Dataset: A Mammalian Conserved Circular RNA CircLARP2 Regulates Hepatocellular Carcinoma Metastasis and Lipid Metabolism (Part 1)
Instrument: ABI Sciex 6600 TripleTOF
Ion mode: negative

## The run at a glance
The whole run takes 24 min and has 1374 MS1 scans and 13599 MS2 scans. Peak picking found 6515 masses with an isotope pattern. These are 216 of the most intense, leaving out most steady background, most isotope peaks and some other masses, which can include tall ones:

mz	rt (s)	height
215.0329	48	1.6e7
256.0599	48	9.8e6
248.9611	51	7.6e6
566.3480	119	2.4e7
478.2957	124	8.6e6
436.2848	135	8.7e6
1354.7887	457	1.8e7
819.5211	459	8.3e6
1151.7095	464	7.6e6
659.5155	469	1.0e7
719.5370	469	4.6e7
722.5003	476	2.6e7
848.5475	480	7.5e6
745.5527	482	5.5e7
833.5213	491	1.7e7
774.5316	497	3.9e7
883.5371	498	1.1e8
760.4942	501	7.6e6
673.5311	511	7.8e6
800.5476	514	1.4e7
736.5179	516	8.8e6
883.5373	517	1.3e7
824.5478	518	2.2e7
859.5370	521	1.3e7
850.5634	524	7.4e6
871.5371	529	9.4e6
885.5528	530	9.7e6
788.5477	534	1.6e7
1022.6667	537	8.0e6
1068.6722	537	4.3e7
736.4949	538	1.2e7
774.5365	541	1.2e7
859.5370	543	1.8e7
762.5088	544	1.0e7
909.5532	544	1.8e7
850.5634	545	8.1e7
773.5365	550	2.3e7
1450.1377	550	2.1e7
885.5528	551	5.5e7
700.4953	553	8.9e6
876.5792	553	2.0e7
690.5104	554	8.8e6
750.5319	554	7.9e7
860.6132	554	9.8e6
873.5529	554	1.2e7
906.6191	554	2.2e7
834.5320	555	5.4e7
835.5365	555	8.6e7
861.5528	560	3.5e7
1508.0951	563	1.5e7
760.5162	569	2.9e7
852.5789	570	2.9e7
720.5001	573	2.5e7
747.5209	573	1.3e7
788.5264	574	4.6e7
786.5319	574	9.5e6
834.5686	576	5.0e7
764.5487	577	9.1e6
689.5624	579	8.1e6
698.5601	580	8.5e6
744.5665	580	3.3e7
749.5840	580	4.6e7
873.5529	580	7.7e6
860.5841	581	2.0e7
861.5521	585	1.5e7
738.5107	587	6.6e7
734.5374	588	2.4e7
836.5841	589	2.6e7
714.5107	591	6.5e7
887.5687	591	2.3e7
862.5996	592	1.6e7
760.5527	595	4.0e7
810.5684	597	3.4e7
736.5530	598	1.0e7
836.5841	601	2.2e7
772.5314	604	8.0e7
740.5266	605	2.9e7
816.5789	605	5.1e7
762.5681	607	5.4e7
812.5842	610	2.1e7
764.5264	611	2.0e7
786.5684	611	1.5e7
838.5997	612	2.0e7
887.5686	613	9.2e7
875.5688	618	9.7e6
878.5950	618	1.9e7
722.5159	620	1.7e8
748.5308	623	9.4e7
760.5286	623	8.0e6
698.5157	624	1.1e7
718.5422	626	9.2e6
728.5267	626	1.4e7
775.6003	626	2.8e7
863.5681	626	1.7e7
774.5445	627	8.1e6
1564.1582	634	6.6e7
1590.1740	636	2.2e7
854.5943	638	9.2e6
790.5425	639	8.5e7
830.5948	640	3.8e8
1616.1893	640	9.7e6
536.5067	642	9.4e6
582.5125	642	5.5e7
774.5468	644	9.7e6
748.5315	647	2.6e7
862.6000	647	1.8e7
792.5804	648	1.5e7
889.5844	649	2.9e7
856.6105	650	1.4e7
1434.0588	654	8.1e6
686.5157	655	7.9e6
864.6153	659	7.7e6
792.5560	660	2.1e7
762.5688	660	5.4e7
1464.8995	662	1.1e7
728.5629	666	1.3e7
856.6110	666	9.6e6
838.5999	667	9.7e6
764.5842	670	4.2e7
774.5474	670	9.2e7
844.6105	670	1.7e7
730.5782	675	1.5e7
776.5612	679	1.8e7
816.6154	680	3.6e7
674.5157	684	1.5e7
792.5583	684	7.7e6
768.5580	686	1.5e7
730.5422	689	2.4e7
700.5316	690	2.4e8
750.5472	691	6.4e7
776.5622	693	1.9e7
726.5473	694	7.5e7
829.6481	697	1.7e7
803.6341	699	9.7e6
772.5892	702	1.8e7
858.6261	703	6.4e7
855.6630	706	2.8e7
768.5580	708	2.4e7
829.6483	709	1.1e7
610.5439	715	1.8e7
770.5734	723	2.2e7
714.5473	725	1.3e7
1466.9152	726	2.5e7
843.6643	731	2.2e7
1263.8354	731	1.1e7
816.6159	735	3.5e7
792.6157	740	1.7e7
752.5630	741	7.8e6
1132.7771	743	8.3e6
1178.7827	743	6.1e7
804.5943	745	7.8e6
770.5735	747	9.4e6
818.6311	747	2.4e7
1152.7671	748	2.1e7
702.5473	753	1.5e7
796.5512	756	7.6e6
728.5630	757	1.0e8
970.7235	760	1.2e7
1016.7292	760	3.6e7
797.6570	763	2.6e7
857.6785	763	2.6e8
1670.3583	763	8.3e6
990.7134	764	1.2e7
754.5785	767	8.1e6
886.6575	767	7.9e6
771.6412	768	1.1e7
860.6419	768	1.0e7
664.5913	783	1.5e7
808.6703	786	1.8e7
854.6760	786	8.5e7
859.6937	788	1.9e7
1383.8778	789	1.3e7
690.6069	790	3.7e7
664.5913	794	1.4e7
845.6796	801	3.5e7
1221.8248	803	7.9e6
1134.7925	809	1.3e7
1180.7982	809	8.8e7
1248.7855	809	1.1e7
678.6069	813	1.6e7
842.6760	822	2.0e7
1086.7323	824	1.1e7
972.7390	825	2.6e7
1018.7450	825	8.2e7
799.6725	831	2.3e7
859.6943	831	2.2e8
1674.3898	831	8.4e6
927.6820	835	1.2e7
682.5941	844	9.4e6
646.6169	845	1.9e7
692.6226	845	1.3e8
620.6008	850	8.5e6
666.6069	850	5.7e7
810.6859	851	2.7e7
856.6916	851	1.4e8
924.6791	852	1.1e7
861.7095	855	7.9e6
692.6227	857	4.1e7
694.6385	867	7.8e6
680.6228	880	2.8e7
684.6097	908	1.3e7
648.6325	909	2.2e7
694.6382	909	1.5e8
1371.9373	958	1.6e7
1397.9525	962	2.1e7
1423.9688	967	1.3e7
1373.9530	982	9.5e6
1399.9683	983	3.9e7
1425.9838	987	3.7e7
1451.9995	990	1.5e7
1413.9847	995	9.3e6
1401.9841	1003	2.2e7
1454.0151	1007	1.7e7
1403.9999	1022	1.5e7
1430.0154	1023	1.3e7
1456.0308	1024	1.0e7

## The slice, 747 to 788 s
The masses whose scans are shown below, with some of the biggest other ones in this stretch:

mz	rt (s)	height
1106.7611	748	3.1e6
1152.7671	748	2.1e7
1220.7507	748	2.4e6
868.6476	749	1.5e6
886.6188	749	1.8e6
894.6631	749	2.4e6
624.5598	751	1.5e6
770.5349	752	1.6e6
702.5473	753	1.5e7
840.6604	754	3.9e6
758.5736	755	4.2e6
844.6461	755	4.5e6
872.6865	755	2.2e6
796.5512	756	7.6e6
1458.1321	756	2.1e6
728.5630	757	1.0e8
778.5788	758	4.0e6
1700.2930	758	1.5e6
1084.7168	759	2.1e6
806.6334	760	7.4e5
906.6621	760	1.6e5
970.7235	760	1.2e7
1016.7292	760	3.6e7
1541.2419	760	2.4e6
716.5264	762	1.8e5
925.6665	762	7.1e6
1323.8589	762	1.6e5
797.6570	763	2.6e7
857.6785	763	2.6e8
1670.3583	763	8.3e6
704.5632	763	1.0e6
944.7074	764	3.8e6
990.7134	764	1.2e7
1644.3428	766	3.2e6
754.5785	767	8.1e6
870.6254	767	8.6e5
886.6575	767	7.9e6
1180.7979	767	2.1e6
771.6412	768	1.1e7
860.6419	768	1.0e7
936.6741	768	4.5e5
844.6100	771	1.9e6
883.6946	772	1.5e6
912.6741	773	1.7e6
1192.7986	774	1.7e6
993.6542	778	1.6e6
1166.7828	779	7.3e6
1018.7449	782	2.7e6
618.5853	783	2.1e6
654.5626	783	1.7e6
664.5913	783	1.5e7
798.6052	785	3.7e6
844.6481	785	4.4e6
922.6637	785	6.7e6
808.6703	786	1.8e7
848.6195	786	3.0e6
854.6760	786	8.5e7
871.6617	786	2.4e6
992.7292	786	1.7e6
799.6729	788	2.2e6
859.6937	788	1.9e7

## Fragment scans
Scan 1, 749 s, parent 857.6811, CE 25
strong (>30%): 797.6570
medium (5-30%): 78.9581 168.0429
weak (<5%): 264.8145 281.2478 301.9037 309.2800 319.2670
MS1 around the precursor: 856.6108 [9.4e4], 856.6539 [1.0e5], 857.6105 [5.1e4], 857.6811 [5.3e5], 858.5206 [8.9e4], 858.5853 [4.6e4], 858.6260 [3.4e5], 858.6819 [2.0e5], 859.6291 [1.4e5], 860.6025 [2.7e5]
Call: Level 3: SM 42:2;O2 | C47H93N2O6P | [M+HCOO]-.
Peak assignments: 168.0429: C4H11NO4P- | 797.6570: C46H90N2O6P- (loss of C2H4O2)

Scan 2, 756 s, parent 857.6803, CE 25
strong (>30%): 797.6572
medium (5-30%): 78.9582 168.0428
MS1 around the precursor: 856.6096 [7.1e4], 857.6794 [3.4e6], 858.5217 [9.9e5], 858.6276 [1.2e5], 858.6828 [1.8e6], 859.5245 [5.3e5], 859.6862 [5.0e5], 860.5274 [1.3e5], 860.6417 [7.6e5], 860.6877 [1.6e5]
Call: Lipid: SM 42:2;O2 (C47H93N2O6P, [M+HCOO]-). Sum composition; the individual chains are not resolved.
Peak assignments: 168.0428: C4H11NO4P- | 797.6572: C46H90N2O6P- (loss of C2H4O2)

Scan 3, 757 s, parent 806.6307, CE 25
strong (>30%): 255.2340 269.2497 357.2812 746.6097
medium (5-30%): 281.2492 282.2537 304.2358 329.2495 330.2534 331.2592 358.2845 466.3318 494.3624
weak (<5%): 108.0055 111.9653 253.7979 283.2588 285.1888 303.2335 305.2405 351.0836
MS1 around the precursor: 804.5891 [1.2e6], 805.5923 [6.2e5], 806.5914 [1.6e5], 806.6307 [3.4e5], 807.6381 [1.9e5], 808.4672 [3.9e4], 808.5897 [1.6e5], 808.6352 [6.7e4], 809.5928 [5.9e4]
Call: A weak lead: PC O-35:0, C43H88NO7P, [M+HCOO]-.
Peak assignments: 255.2340: C16H31O2- | 269.2497: C17H33O2- | 281.2492: C18H33O2- | 303.2335: C20H31O2- | 329.2495: C22H33O2- | 357.2812: C24H37O2- | 466.3318: C23H49NO6P- | 494.3624: C25H53NO6P- | 746.6097: C42H85NO7P- (loss of C2H4O2)

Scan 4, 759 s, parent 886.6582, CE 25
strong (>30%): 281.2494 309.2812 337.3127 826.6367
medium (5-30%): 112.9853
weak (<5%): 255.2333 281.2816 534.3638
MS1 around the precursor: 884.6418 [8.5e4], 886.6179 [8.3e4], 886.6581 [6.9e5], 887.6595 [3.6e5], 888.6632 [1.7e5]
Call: [M+HCOO]- of PC 40:2, C48H92NO8P (rule-based lipid annotation). Sum composition; the individual chains are not resolved.
Peak assignments: 255.2333: C16H31O2- | 281.2494: C18H33O2- | 309.2812: C20H37O2- | 337.3127: C22H41O2- | 826.6367: C47H89NO8P- (loss of C2H4O2)

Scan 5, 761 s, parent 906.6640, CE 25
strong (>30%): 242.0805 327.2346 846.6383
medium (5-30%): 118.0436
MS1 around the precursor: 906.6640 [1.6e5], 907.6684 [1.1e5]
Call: Best ion formula, uncertain: C52H93NO9P-.
Peak assignments: 242.0805: C7H17NO6P- | 327.2346: C22H31O2- | 846.6383: C50H89NO7P- (loss of C2H4O2)

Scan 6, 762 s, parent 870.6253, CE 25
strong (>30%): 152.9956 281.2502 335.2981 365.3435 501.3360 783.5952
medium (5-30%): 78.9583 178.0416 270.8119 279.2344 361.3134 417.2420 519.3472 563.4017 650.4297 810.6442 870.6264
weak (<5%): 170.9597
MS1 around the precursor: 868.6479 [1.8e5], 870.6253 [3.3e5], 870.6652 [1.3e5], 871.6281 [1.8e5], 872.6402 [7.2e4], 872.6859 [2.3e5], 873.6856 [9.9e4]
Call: Lipid: PS 18:1_24:1 (C48H90NO10P, [M-H]-).
Peak assignments: 78.9583: O3P- | 152.9956: C3H6O5P- | 279.2344: C18H31O2- | 281.2502: C18H33O2- | 361.3134: C24H41O2- | 365.3435: C24H45O2- | 417.2420: C21H38O6P- | 501.3360: C27H50O6P- | 519.3472: C27H52O7P- | 870.6264: C48H89NO10P- (precursor)

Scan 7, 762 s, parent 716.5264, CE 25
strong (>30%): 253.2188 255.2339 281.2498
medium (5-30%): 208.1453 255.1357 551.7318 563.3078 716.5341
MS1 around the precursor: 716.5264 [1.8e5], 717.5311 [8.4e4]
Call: A weak lead: PE 34:1, C39H76NO8P, [M-H]-.
Peak assignments: 253.2188: C16H29O2- | 255.2339: C16H31O2- | 281.2498: C18H33O2- | 716.5341: C39H75NO8P- (precursor)

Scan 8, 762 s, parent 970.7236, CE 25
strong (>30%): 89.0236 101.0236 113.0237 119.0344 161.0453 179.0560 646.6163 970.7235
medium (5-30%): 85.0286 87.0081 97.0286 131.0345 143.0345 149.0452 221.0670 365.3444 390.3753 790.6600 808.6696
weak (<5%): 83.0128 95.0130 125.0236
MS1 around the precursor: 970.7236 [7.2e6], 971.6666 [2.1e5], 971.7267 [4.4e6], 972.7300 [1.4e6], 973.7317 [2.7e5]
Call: Ion formula C54H100NO13-; adduct and structure open.

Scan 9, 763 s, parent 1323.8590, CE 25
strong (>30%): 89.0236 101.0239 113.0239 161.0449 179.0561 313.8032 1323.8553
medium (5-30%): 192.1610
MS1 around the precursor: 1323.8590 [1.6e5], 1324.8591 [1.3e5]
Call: Best ion formula, uncertain: C67H123N2O23-. This ion alone may not settle the call.
Peak assignments: 101.0239: C4H5O3- | 113.0239: C5H5O3- | 179.0561: C6H11O6- | 192.1610: C9H22NO3- | 1323.8553: C67H123N2O23- (precursor)

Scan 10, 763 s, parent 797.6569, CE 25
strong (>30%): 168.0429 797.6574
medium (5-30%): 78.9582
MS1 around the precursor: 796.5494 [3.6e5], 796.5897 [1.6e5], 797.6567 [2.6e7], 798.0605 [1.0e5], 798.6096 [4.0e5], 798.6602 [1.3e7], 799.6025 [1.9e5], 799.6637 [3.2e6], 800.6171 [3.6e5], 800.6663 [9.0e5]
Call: This mass peaks at the same time as that of scan 1, whose fragments include this mass, so it may be a piece formed before the scan. Going by this scan only: Probably SM 41:2;O2, C46H91N2O6P, as [M-H]-.
Peak assignments: 168.0429: C4H11NO4P- | 797.6574: C46H90N2O6P- (precursor)

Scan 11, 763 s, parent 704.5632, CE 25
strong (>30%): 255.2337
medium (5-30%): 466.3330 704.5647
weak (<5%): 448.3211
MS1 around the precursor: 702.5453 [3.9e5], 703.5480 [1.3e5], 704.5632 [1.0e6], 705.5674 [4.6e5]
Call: Likely formula C39H80NO7P ([M-H]-, ion C39H79NO7P-). Class: Glycerophospholipids.
Peak assignments: 255.2337: C16H31O2- | 466.3330: C23H49NO6P- | 704.5647: C39H79NO7P- (precursor)

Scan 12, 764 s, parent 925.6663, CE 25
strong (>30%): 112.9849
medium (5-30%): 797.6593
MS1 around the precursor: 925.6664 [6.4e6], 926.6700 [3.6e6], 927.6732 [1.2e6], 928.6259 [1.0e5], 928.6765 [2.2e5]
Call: This mass peaks at the same time as that of scan 1, and together they fit one molecule, C47H93N2O6P, as [M+HCOO]- there and [M+HCOO+HCOONa]- here. So this ion is probably C49H95N2NaO10P-.

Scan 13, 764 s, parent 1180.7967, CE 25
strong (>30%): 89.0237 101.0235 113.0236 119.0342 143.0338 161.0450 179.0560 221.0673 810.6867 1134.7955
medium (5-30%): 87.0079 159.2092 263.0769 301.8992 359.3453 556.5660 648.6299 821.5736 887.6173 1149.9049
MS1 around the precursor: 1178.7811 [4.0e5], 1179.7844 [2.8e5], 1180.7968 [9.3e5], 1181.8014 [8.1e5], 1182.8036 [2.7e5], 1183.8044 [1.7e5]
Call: Ion formula C61H114NO20-; adduct and structure open.

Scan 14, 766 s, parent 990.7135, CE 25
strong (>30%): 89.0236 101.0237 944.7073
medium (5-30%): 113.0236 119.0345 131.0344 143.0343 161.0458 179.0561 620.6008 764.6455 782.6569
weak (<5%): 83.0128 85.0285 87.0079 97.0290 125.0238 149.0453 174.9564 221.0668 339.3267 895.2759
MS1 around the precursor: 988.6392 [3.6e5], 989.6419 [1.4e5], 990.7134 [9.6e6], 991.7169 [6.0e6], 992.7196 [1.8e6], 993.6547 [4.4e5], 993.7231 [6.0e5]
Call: Ion formula C53H100NO15-; adduct and structure open. Class: Sphingolipids.
Peak assignments: 119.0345: C4H7O4- | 131.0344: C5H7O4- | 161.0458: C6H9O5- | 179.0561: C6H11O6- | 620.6008: C40H78NO3- | 764.6455: C46H86NO7- | 944.7073: C52H98NO13- (loss of CH2O2)

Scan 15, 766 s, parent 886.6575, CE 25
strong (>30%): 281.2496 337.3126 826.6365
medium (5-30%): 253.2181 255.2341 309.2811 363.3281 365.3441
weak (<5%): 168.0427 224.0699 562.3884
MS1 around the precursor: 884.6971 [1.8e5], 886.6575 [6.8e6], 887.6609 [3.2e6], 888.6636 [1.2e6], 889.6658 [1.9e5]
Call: PC 40:2, C48H92NO8P, [M+HCOO]-; phosphatidylcholine by its class-specific fragments. Sum composition; the individual chains are not resolved.
Peak assignments: 253.2181: C16H29O2- | 255.2341: C16H31O2- | 281.2496: C18H33O2- | 309.2811: C20H37O2- | 337.3126: C22H41O2- | 363.3281: C24H43O2- | 365.3441: C24H45O2- | 562.3884: C29H57NO7P- | 826.6365: C47H89NO8P- (loss of C2H4O2)

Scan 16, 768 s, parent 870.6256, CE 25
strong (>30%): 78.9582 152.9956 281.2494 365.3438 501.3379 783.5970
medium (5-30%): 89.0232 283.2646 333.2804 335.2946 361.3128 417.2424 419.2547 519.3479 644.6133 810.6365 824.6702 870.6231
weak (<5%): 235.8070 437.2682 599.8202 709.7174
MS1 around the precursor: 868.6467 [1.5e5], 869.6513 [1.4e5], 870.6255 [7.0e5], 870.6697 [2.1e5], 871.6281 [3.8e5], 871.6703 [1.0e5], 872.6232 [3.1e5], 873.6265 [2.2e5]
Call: The fragments point to phosphatidylserine: PS 18:1_24:1, C48H90NO10P, [M-H]-.
Peak assignments: 152.9956: C3H6O5P- | 281.2494: C18H33O2- | 283.2646: C18H35O2- | 333.2804: C22H37O2- | 361.3128: C24H41O2- | 365.3438: C24H45O2- | 417.2424: C21H38O6P- | 437.2682: C21H42O7P- | 501.3379: C27H50O6P- | 519.3479: C27H52O7P- | 644.6133: C39H83NO3P- | 870.6231: C48H89NO10P- (precursor)

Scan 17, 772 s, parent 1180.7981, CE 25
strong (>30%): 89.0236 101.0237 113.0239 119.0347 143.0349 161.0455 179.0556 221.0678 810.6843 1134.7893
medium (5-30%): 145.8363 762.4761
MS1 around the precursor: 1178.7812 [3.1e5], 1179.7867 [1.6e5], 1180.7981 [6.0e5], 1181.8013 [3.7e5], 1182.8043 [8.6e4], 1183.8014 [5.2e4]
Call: Ion formula C61H114NO20-; adduct and structure open. Class: Sphingolipids.
Peak assignments: 113.0239: C5H5O3- | 119.0347: C4H7O4- | 143.0349: C6H7O4- | 161.0455: C6H9O5- | 221.0678: C8H13O7- | 810.6843: C48H92NO8- | 1134.7893: C60H112NO18- (loss of CH2O2)

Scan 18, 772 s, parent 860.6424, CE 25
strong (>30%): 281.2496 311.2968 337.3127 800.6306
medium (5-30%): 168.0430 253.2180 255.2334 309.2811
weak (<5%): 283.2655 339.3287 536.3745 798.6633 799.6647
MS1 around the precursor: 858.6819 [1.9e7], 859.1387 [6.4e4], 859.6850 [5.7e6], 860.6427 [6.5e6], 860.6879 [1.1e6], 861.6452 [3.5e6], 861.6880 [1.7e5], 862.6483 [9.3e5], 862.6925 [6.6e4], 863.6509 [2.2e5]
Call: Likely formula C46H90NO8P ([M+HCOO]-, ion C47H91NO10P-). Class: Glycerophospholipids.
Peak assignments: 168.0430: C4H11NO4P- | 253.2180: C16H29O2- | 255.2334: C16H31O2- | 281.2496: C18H33O2- | 309.2811: C20H37O2- | 311.2968: C20H39O2- | 337.3127: C22H41O2- | 536.3745: C27H55NO7P-

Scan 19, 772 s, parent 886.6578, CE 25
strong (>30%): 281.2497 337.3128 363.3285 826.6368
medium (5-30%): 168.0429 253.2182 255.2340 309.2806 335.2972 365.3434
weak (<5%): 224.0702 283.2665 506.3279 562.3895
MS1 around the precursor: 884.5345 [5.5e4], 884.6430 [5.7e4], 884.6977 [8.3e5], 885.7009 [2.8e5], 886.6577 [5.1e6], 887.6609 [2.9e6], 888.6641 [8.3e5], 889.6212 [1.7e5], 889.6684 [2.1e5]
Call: The fragments point to phosphatidylcholine: PC 18:1_22:1, C48H92NO8P, [M+HCOO]-. Chain lengths come from the fragments; sn-positions and double-bond positions are open.
Peak assignments: 168.0429: C4H11NO4P- | 253.2182: C16H29O2- | 255.2340: C16H31O2- | 281.2497: C18H33O2- | 309.2806: C20H37O2- | 335.2972: C22H39O2- | 337.3128: C22H41O2- | 363.3285: C24H43O2- | 365.3434: C24H45O2- | 562.3895: C29H57NO7P- | 826.6368: C47H89NO8P- (loss of C2H4O2)

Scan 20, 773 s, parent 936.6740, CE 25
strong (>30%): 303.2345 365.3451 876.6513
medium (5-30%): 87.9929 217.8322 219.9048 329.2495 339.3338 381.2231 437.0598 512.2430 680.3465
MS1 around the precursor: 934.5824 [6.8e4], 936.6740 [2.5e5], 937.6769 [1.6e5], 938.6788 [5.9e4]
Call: PC 20:4_24:1, C52H94NO8P, [M+HCOO]-; phosphatidylcholine by its class-specific fragments.
Peak assignments: 303.2345: C20H31O2- | 329.2495: C22H33O2- | 381.2231: C28H29O- | 512.2430: C25H39NO8P- | 876.6513: C51H91NO8P- (loss of C2H4O2)

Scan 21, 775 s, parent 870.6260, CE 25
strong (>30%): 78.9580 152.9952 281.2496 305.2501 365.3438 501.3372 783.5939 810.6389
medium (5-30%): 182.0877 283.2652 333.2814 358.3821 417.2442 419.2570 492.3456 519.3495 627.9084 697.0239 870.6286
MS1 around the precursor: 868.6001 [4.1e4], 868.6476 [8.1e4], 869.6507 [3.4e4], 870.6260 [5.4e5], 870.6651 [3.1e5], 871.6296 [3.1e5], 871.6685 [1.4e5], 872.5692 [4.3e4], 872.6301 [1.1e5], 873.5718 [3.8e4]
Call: Lipid: PS 18:1_24:1 (C48H90NO10P, [M-H]-). Double-bond positions are not determined.
Peak assignments: 281.2496: C18H33O2- | 283.2652: C18H35O2- | 305.2501: C20H33O2- | 333.2814: C22H37O2- | 365.3438: C24H45O2- | 417.2442: C28H33O3- | 419.2570: C21H40O6P- | 501.3372: C27H50O6P- | 519.3495: C30H50NO4P-• | 783.5939: C45H84O8P- (loss of C3H5NO2) | 870.6286: C48H89NO10P- (precursor)

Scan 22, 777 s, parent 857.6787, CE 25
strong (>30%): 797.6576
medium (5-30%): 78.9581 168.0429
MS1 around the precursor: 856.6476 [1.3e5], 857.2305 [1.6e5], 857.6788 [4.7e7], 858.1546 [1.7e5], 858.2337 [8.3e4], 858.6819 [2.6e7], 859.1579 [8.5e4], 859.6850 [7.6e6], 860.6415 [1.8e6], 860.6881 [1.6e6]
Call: Lipid SM 42:2;O2 (C47H93N2O6P, [M+HCOO]-); chains and positions are not fixed.
Peak assignments: 168.0429: C4H11NO4P- | 797.6576: C46H90N2O6P- (loss of C2H4O2)

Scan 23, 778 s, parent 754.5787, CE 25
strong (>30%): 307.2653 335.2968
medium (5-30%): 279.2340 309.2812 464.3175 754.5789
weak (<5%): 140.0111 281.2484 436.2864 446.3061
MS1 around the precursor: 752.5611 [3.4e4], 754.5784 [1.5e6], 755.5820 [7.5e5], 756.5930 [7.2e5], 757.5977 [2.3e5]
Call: Ion formula C43H81NO7P-; adduct and structure open. Class: Glycerophospholipids.
Peak assignments: 279.2340: C18H31O2- | 307.2653: C20H35O2- | 309.2812: C20H37O2- | 335.2968: C22H39O2- | 754.5789: C43H81NO7P- (precursor)

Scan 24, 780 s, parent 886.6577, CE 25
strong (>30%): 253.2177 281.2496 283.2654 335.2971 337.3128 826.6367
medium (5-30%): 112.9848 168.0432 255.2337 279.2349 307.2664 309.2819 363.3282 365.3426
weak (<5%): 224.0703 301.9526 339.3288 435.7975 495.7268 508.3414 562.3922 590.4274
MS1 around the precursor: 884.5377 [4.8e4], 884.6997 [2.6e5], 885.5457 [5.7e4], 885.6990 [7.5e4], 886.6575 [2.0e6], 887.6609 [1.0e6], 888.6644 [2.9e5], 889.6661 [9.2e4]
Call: Fragments are those of a phosphatidylcholine. Mass fits PC 40:2, C48H92NO8P, as [M+HCOO]-. Only the total of carbons and double bonds is known.
Peak assignments: 168.0432: C4H11NO4P- | 224.0703: C7H15NO5P- | 253.2177: C16H29O2- | 255.2337: C16H31O2- | 281.2496: C18H33O2- | 283.2654: C18H35O2- | 335.2971: C22H39O2- | 337.3128: C22H41O2- | 363.3282: C24H43O2- | 365.3426: C24H45O2- | 826.6367: C47H89NO8P- (loss of C2H4O2)

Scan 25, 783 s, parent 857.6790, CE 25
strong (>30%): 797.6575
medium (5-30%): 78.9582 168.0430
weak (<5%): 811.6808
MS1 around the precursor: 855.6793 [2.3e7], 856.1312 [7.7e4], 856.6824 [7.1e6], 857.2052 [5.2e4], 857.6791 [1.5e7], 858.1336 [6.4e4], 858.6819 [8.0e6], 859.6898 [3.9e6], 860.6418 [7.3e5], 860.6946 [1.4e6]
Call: Fragments are those of a sphingomyelin. Mass fits SM 42:2;O2, C47H93N2O6P, as [M+HCOO]-. Sum composition; the individual chains are not resolved.
Peak assignments: 168.0430: C4H11NO4P- | 797.6575: C46H90N2O6P- (loss of C2H4O2)

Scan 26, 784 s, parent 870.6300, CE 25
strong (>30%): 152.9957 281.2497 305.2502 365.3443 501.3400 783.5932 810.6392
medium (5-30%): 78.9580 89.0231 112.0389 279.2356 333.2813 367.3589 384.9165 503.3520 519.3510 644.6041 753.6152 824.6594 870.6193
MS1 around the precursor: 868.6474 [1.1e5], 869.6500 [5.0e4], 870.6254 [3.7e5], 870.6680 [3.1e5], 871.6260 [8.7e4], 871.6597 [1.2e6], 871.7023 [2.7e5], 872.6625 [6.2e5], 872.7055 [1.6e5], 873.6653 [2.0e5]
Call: Likely formula C48H90NO10P ([M-H]-, ion C48H89NO10P-). Class: Glycerophospholipids.
Peak assignments: 152.9957: C3H6O5P- | 281.2497: C18H33O2- | 305.2502: C20H33O2- | 333.2813: C22H37O2- | 365.3443: C24H45O2- | 367.3589: C24H47O2- | 503.3520: C27H52O6P- | 519.3510: C30H50NO4P-• | 783.5932: C45H84O8P- (loss of C3H5NO2) | 870.6193: C48H89NO10P- (precursor)

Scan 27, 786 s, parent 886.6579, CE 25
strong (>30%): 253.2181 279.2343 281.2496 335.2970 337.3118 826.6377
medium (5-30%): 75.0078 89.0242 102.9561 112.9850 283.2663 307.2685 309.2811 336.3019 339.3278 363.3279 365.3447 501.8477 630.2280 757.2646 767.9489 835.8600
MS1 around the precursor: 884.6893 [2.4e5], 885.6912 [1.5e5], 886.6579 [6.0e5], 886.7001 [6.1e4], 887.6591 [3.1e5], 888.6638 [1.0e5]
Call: Level 3: PC 40:2 | C48H92NO8P | [M+HCOO]-.
Peak assignments: 89.0242: C3H5O3- | 253.2181: C16H29O2- | 279.2343: C18H31O2- | 281.2496: C18H33O2- | 309.2811: C20H37O2- | 335.2970: C22H39O2- | 337.3118: C22H41O2- | 339.3278: C22H43O2- | 363.3279: C24H43O2- | 365.3447: C24H45O2- | 826.6377: C47H89NO8P- (loss of C2H4O2)

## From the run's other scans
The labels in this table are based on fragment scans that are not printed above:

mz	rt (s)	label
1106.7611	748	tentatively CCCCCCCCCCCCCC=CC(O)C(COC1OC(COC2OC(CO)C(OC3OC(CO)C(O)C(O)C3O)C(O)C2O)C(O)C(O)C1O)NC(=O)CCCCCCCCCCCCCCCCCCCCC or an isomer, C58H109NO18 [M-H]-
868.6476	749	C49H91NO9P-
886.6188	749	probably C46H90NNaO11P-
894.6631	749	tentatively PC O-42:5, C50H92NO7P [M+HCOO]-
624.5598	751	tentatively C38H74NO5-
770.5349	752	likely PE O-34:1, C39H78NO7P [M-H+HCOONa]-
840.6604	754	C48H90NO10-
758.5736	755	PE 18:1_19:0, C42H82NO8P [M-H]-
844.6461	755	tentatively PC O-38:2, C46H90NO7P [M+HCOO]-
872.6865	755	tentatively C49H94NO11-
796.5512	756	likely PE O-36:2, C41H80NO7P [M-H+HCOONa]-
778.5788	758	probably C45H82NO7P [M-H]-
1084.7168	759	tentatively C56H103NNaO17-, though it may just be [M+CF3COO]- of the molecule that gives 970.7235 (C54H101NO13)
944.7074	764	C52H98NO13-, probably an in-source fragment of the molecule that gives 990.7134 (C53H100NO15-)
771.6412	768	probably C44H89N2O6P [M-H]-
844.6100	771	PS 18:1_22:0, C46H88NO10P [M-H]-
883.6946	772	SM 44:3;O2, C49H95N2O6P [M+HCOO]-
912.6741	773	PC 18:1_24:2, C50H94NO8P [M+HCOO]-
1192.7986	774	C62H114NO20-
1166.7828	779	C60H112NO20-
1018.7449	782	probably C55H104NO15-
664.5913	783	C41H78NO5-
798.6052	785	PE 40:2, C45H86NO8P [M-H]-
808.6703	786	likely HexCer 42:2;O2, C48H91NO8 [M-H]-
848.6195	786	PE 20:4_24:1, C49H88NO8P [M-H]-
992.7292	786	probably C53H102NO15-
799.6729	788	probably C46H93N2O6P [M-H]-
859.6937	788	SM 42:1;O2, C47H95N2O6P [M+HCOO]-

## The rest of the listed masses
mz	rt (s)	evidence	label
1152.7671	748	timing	probably [M+HCOO]- of the molecule that gives 1106.7611 (C58H109NO18)
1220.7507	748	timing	probably [M+CF3COO]- of the molecule that gives 1106.7611 (C58H109NO18)
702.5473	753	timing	probably [M-H]- of the molecule that gives 770.5349 (likely PE O-34:1)
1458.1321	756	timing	probably [2M-H]- of the molecule that gives 796.5512 (likely PE O-36:2)
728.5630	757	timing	probably [M-H]- of the molecule that gives 796.5512 (likely PE O-36:2)
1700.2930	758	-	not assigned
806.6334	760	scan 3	tentatively PC O-35:0, C43H88NO7P [M+HCOO]-
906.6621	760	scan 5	tentatively C52H93NO9P-
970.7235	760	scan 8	probably C54H100NO13-, which with 1016.7292 fits [M-H]- of C54H101NO13
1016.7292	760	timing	probably [M+HCOO]- of the molecule that gives 970.7235 (C54H101NO13)
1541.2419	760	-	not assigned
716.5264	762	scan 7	tentatively PE 34:1, C39H76NO8P [M-H]-
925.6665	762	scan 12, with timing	probably [M+HCOO+HCOONa]- of the molecule that gives 857.6785 (SM 42:2;O2)
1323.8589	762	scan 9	tentatively C67H123N2O23-
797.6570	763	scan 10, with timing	likely SM 41:2;O2, C46H91N2O6P [M-H]-, though it may just be an in-source fragment of the molecule that gives 857.6785 (SM 42:2;O2)
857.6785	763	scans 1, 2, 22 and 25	SM 42:2;O2, C47H93N2O6P [M+HCOO]-
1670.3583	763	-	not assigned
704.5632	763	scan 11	probably C39H80NO7P [M-H]-
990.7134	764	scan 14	C53H100NO15-
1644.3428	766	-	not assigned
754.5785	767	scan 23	C43H81NO7P-
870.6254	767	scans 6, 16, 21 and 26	PS 18:1_24:1, C48H90NO10P [M-H]-
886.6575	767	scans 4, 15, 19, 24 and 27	PC 40:2, C48H92NO8P [M+HCOO]-
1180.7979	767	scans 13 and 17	probably C61H114NO20-
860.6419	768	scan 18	probably C46H90NO8P [M+HCOO]-
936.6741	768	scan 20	PC 20:4_24:1, C52H94NO8P [M+HCOO]-
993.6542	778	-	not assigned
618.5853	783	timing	probably [M-H]- of the molecule that gives 664.5913 (C40H77NO3)
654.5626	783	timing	probably [M+Cl]- of the molecule that gives 664.5913 (C40H77NO3)
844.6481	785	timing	probably [M+Cl]- of the molecule that gives 808.6703 (likely HexCer 42:2;O2)
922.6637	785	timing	probably [M+CF3COO]- of the molecule that gives 808.6703 (likely HexCer 42:2;O2)
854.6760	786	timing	probably [M+HCOO]- of the molecule that gives 808.6703 (likely HexCer 42:2;O2)
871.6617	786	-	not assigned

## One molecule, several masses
- At 748 s, 3 masses probably come from one molecule, tentatively CCCCCCCCCCCCCC=CC(O)C(COC1OC(COC2OC(CO)C(OC3OC(CO)C(O)C(O)C3O)C(O)C2O)C(O)C(O)C1O)NC(=O)CCCCCCCCCCCCCCCCCCCCC or an isomer (C58H109NO18): 1106.7611 [M-H]-, 1152.7671 [M+HCOO]- and 1220.7507 [M+CF3COO]-.
- At 752 s, 2 masses probably come from one molecule, likely PE O-34:1 (C39H78NO7P): 770.5349 [M-H+HCOONa]- and 702.5473 [M-H]-.
- At 756 s, 3 masses probably come from one molecule, likely PE O-36:2 (C41H80NO7P): 796.5512 [M-H+HCOONa]-, 728.5630 [M-H]- and 1458.1321 [2M-H]-.
- At 760 s, 2 masses probably come from one molecule, C54H101NO13: 970.7235 [M-H]- and 1016.7292 [M+HCOO]-.
- At 763 s, 2 masses probably come from one molecule, SM 42:2;O2 (C47H93N2O6P): 857.6785 [M+HCOO]- and 925.6665 [M+HCOO+HCOONa]-.
- At 783 s, 3 masses probably come from one molecule, C40H77NO3: 664.5913 [M+HCOO]-, 618.5853 [M-H]- and 654.5626 [M+Cl]-.
- At 786 s, 4 masses probably come from one molecule, likely HexCer 42:2;O2 (C48H91NO8): 808.6703 [M-H]-, 854.6760 [M+HCOO]-, 844.6481 [M+Cl]- and 922.6637 [M+CF3COO]-.